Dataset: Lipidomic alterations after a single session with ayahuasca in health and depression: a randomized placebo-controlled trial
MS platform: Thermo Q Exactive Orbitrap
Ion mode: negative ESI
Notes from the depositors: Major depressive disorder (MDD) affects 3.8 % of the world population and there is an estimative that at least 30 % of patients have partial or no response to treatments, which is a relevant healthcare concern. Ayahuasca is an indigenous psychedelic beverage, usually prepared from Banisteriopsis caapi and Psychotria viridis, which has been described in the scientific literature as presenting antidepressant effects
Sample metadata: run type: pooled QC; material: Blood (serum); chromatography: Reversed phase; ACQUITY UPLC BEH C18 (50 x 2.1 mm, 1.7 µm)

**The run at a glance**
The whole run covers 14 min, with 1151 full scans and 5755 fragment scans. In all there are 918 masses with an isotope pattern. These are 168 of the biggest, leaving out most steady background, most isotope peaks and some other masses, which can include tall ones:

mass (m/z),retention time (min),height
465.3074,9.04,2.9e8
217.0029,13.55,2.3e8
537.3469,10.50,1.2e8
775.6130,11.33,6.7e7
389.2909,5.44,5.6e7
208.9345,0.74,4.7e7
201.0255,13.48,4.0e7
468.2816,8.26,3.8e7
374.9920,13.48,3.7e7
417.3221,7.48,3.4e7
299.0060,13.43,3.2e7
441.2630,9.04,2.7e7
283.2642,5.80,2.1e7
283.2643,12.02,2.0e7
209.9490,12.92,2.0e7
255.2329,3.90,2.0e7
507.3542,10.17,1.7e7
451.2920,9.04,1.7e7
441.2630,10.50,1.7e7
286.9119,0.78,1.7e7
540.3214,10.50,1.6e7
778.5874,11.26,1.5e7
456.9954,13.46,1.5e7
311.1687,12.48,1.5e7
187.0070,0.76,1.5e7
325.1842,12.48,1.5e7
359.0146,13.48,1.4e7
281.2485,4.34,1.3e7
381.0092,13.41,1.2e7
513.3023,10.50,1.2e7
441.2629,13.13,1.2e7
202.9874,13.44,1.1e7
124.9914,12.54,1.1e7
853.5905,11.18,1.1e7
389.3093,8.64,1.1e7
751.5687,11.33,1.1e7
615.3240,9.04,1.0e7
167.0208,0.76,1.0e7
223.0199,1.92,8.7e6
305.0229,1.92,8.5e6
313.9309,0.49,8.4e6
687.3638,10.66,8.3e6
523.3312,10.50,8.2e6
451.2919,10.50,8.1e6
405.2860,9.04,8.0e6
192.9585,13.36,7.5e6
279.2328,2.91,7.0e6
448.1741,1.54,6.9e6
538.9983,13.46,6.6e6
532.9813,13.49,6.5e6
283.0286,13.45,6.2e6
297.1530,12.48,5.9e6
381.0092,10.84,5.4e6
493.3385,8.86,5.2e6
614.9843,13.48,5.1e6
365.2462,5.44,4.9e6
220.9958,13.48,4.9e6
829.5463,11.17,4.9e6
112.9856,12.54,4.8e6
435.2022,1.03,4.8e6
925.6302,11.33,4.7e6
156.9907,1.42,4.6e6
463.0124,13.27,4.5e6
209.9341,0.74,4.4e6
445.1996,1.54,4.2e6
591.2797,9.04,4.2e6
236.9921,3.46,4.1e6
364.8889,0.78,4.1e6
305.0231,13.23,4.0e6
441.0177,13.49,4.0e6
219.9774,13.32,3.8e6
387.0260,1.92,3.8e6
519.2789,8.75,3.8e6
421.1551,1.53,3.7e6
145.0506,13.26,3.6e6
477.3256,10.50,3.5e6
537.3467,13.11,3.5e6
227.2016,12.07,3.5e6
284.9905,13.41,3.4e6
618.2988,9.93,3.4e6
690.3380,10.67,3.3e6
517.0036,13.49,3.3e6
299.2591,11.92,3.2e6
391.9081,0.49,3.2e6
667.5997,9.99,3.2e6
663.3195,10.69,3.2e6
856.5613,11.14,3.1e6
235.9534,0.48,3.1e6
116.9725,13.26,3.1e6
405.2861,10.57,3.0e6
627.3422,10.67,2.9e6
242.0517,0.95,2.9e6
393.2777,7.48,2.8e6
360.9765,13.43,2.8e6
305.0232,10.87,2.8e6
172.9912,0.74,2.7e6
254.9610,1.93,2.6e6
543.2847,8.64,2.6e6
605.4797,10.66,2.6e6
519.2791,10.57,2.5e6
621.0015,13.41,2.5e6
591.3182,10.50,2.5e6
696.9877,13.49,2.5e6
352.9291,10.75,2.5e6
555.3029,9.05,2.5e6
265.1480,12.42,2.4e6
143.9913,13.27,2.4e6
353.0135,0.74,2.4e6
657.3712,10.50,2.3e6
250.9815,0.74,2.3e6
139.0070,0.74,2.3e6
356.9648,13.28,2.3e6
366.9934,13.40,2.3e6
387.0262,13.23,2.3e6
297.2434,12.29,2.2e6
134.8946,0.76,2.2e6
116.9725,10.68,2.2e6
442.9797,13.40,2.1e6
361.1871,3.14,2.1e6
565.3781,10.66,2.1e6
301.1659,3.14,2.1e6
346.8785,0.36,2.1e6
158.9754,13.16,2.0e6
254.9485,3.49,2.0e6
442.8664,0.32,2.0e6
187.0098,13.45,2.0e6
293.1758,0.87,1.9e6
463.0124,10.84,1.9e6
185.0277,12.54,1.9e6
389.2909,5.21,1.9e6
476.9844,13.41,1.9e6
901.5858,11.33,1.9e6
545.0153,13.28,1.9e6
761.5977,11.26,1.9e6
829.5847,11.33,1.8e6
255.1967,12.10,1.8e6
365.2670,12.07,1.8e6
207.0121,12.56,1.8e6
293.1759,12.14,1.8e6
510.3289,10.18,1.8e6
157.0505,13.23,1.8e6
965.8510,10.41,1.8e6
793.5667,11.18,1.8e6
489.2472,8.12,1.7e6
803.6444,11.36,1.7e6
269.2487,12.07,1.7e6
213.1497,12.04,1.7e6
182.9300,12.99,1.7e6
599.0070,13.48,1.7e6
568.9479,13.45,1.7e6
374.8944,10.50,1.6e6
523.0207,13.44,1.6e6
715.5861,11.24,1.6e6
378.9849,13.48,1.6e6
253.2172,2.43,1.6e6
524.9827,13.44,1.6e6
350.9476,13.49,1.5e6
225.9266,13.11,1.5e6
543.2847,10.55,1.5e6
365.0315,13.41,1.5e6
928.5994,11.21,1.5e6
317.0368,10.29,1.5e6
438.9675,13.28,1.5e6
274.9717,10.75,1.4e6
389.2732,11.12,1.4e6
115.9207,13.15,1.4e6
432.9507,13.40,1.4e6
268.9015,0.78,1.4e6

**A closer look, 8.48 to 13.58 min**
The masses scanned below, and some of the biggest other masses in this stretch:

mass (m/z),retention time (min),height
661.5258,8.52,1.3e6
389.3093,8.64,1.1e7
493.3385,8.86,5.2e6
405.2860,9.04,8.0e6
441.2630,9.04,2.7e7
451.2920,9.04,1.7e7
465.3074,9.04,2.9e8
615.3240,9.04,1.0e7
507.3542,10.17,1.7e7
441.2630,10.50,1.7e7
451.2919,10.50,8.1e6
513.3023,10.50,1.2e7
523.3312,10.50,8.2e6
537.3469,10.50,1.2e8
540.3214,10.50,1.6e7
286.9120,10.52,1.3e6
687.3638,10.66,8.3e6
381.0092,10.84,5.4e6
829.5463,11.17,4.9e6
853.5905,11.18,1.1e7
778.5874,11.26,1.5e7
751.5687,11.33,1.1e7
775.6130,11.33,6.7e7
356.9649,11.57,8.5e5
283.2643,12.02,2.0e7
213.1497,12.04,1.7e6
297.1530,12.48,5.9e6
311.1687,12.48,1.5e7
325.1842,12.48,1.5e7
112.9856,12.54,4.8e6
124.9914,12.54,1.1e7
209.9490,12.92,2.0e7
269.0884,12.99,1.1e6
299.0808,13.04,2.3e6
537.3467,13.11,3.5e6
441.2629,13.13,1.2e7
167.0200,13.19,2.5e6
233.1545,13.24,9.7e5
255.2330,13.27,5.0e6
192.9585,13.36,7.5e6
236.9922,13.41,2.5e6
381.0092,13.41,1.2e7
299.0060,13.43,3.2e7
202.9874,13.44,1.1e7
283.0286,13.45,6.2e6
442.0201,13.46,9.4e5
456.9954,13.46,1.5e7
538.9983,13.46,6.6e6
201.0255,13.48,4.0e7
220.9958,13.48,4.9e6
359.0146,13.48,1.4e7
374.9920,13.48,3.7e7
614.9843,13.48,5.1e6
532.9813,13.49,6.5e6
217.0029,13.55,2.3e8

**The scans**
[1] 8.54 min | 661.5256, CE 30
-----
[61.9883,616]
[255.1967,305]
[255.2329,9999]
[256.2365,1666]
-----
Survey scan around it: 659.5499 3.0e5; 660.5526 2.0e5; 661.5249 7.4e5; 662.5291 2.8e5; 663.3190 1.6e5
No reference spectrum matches. Candidate ion formulas, none certain: C37H73O9- 0.89.

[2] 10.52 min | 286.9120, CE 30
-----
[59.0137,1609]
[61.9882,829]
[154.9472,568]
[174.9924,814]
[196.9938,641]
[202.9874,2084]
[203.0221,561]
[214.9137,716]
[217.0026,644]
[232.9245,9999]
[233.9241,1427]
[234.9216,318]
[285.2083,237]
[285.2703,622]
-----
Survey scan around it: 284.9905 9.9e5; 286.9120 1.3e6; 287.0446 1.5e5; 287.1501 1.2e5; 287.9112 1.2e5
Reads as inorganic or metal-containing ion. (p = 0.80)

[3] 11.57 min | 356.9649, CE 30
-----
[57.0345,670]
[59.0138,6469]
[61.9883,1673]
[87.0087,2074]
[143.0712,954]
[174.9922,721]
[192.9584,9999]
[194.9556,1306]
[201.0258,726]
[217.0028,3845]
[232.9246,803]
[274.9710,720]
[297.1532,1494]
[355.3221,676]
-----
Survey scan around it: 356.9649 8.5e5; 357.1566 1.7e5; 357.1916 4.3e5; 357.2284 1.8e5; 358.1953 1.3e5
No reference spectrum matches. No confident formula. Fragments with one fitting formula: 143.0712 C7H11O3-, 87.0087 C3H3O3-, 59.0138 C2H3O2-, 57.0345 C3H5O-. The spectrum may be mixed.

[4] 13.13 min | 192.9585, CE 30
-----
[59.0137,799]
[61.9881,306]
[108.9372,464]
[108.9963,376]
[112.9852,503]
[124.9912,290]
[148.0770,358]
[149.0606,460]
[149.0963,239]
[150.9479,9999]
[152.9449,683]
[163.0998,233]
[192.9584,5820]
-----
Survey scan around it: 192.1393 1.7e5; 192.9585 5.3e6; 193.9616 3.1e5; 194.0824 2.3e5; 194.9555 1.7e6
Likely calcium adduct ion: CaC4H6O4Cl-. (p = 0.50)

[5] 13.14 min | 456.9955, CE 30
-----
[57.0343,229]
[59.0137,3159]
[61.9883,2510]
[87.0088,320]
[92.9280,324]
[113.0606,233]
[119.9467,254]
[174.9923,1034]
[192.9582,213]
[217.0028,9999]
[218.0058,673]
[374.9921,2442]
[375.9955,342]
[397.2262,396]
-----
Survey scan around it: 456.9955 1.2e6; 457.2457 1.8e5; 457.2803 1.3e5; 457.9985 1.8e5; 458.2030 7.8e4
Reads as metal adduct ion. (p = 0.57)

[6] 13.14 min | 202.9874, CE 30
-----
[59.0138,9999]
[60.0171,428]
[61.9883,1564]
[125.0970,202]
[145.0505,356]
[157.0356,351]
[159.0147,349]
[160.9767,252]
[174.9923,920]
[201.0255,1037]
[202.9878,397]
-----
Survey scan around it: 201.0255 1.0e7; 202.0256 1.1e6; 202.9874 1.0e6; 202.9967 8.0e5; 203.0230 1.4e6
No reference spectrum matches. Candidate ion formulas, none certain: C3H9O6P2- 0.14. Fragments with one fitting formula: 59.0138 C2H3O2-. The spectrum may be mixed.

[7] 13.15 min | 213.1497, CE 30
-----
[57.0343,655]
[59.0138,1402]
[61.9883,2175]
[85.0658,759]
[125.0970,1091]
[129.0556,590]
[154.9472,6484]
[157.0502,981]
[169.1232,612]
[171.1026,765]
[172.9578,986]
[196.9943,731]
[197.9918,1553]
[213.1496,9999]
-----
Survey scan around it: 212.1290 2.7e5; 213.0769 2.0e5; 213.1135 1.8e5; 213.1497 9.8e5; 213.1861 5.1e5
Best ion formula, uncertain: C12H21O3-. The spectrum may be mixed.

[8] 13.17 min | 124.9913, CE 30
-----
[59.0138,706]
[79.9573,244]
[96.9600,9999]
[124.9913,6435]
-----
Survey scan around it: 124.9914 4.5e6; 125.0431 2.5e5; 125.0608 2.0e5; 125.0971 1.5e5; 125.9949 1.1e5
Likely Ethyl sulfate, CCOS(=O)(=O)O (C2H6O4S, [M-H]-). (p = 0.88). Class: Organic sulfuric acids and derivatives.
Candidates for C2H6O4S [M-H]-, with the chance of each: Ethyl sulfate, CCOS(=O)(=O)O (88%); not listed (12%)
Fragment ions: m/z 124.9913 C2H5O4S- precursor; m/z 96.9600 HO4S- hydrogen sulfate; m/z 59.0138 C2H3O2-

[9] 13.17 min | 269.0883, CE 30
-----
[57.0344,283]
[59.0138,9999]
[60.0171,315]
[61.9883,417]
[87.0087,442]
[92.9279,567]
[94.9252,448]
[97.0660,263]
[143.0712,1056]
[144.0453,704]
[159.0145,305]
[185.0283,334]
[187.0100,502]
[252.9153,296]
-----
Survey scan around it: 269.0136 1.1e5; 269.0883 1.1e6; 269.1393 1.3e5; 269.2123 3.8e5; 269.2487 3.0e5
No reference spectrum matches. Candidate ion formulas, none certain: C9H17O9- 0.74; C10H13N4O5- 0.11. Assuming C9H17O9-: fragment formulas: 143.0712 C7H11O3-, 87.0087 C3H3O3-, 59.0138 C2H3O2-.

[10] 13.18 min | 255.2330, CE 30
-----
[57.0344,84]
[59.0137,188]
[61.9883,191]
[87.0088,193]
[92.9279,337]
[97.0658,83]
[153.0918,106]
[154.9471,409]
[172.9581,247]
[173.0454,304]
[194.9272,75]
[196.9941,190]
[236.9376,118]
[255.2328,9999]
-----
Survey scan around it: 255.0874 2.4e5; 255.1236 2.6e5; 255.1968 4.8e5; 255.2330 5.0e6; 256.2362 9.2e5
Composition C16H31O2-; not identified further.

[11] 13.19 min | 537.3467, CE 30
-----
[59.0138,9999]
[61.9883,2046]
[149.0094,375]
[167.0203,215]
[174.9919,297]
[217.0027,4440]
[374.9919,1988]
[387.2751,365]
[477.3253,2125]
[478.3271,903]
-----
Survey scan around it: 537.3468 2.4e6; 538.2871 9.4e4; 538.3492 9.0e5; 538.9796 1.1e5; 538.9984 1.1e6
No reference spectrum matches. No confident formula. Mass differences fit C2H4O2 to 477.3253. Fragments with one fitting formula: 59.0138 C2H3O2-.

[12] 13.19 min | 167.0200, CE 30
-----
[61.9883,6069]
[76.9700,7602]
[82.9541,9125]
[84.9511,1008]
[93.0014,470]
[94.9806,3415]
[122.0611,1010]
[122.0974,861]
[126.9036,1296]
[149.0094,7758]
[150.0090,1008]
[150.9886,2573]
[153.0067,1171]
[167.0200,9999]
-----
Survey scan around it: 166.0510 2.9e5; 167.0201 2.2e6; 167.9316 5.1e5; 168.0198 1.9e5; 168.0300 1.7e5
Likely magnesium adduct ion: MgC3H10NO3Cl-. (p = 0.72)

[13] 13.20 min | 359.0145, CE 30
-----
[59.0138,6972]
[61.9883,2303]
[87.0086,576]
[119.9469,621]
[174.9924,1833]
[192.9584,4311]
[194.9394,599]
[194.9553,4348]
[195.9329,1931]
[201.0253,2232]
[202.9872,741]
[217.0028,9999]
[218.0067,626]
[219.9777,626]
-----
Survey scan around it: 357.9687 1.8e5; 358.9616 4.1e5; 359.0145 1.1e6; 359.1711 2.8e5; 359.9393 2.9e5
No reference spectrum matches. No confident formula. Fragments with one fitting formula: 87.0086 C3H3O3-, 59.0138 C2H3O2-.

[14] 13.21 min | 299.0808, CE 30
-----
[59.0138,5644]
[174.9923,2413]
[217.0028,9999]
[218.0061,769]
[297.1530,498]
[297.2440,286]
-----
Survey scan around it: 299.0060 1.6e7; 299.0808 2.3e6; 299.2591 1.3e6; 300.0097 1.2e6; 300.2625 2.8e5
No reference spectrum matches. Candidate ion formulas, none certain: C10H19O8S- 0.90. Assuming C10H19O8S-: fragment formulas: 217.0028 C4H9O8S-, 174.9923 C2H7O7S-, 59.0138 C2H3O2-. The spectrum may be mixed.

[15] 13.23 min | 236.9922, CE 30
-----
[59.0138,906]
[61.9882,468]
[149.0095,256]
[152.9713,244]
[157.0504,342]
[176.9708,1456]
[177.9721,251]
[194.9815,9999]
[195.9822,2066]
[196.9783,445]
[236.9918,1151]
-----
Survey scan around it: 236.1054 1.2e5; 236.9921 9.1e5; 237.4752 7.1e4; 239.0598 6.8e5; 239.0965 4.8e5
Reads as inorganic or metal-containing ion. (p = 0.80)

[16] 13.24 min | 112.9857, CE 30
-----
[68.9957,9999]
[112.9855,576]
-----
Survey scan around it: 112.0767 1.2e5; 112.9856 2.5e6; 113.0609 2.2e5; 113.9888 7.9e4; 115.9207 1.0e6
C2F3O2-; most likely C2HF3O2 as [M-H]-. No structure assigned. (p = 0.92). Class: Carboxylic acids and derivatives. A better scan would help confirm this.
Candidates for C2HF3O2 [M-H]-, with the chance of each: Trifluoroacetic acid, O=C(O)C(F)(F)F (48%); 2,2-difluoro-2-hydroxyacetyl fluoride, O=C(F)C(O)(F)F (9%); difluoromethyl carbonofluoridate, O=C(F)OC(F)F (4%); not listed (39%)
Fragment ions: m/z 112.9855 C2F3O2- precursor; m/z 68.9957 CF3-

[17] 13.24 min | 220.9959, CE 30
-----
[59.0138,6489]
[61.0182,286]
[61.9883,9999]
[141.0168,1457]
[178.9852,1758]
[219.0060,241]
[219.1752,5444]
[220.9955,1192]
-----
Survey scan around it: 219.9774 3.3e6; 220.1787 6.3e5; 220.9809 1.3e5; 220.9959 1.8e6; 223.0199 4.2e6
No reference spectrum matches. No confident formula. Mass differences fit C2H2O to 178.9852. Fragments with one fitting formula: 59.0138 C2H3O2-.

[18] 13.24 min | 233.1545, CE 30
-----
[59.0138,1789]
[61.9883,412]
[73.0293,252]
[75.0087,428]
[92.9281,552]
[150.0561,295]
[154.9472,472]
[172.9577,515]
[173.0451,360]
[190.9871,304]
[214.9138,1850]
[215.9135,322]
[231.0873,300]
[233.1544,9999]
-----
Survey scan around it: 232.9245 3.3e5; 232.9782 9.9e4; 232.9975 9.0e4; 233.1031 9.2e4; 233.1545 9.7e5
Composition C15H21O2-; not identified further.

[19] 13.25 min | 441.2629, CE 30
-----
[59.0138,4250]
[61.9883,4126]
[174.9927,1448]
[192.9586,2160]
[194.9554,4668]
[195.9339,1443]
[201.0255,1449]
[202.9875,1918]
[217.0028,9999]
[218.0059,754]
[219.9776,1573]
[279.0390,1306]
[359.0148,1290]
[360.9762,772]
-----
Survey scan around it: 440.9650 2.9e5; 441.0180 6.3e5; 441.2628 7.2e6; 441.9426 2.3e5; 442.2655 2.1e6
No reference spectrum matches. No confident formula. Fragments with one fitting formula: 59.0138 C2H3O2-.

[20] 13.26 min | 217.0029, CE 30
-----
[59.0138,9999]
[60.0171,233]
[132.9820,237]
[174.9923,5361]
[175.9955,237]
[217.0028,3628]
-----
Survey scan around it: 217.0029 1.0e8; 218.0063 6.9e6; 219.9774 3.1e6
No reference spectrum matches. No confident formula. Mass differences fit C2H2O to 174.9923. Fragments with one fitting formula: 59.0138 C2H3O2-.

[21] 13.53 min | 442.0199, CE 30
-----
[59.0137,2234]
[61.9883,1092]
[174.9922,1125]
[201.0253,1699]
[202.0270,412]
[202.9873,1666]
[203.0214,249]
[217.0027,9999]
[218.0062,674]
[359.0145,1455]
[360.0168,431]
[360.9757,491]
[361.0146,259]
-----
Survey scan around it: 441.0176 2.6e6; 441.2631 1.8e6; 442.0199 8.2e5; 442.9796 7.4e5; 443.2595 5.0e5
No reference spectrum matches. Candidate ion formulas, none certain: C15H12N3O11S- 0.60. Fragments with one fitting formula: 59.0137 C2H3O2-. The spectrum may be mixed.

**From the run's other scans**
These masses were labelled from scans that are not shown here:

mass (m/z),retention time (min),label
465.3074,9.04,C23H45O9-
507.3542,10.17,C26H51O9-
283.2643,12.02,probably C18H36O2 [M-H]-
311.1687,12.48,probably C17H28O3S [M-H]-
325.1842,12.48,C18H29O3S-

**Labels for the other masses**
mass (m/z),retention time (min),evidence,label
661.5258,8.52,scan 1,no label
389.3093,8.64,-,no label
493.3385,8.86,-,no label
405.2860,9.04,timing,probably [M-H]- of the molecule that gives 465.3074 (C21H42O7)
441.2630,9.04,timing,probably [M+Cl]- of the molecule that gives 465.3074 (C21H42O7)
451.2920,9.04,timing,probably [M+HCOO]- of the molecule that gives 465.3074 (C21H42O7)
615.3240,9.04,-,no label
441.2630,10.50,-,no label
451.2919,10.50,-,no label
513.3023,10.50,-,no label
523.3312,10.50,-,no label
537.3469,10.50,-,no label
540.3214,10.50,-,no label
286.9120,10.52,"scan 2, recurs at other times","probably an inorganic or metal-containing ion (perhaps background, or a peak's tail)"
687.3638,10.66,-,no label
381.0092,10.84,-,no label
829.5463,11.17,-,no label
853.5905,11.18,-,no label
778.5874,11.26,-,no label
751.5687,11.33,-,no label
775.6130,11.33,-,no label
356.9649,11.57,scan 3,no label
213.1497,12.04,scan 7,tentatively C12H21O3- (the spectrum may be mixed)
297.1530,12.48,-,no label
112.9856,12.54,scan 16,probably C2HF3O2 [M-H]-
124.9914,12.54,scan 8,"likely Ethyl sulfate, C2H6O4S [M-H]-"
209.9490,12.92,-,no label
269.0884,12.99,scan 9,no label
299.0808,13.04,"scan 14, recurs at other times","no label (perhaps background, or a peak's tail)"
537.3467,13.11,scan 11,no label
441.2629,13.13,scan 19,no label
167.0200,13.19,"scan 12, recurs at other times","probably a magnesium adduct ion (perhaps background, or a peak's tail)"
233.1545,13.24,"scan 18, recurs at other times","probably C15H21O2- (perhaps background, or a peak's tail)"
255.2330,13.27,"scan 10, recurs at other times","probably C16H31O2- (perhaps background, or a peak's tail)"
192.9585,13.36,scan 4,probably a calcium adduct ion
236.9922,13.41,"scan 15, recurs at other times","probably an inorganic or metal-containing ion (perhaps background, or a peak's tail)"
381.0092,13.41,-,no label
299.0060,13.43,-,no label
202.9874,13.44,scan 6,no label
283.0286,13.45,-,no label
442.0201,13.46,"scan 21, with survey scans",probably an isotope peak of 441.0177
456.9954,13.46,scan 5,probably a metal adduct ion
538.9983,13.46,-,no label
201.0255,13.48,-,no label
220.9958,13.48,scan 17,no label
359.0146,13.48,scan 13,no label
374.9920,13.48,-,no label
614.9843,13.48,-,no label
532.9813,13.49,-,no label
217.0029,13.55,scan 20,no label

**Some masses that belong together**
- At 9.04 min, 4 masses probably come from one molecule, C21H42O7: 465.3074 [M+CH3COO]-, 405.2860 [M-H]-, 451.2920 [M+HCOO]- and 441.2630 [M+Cl]-.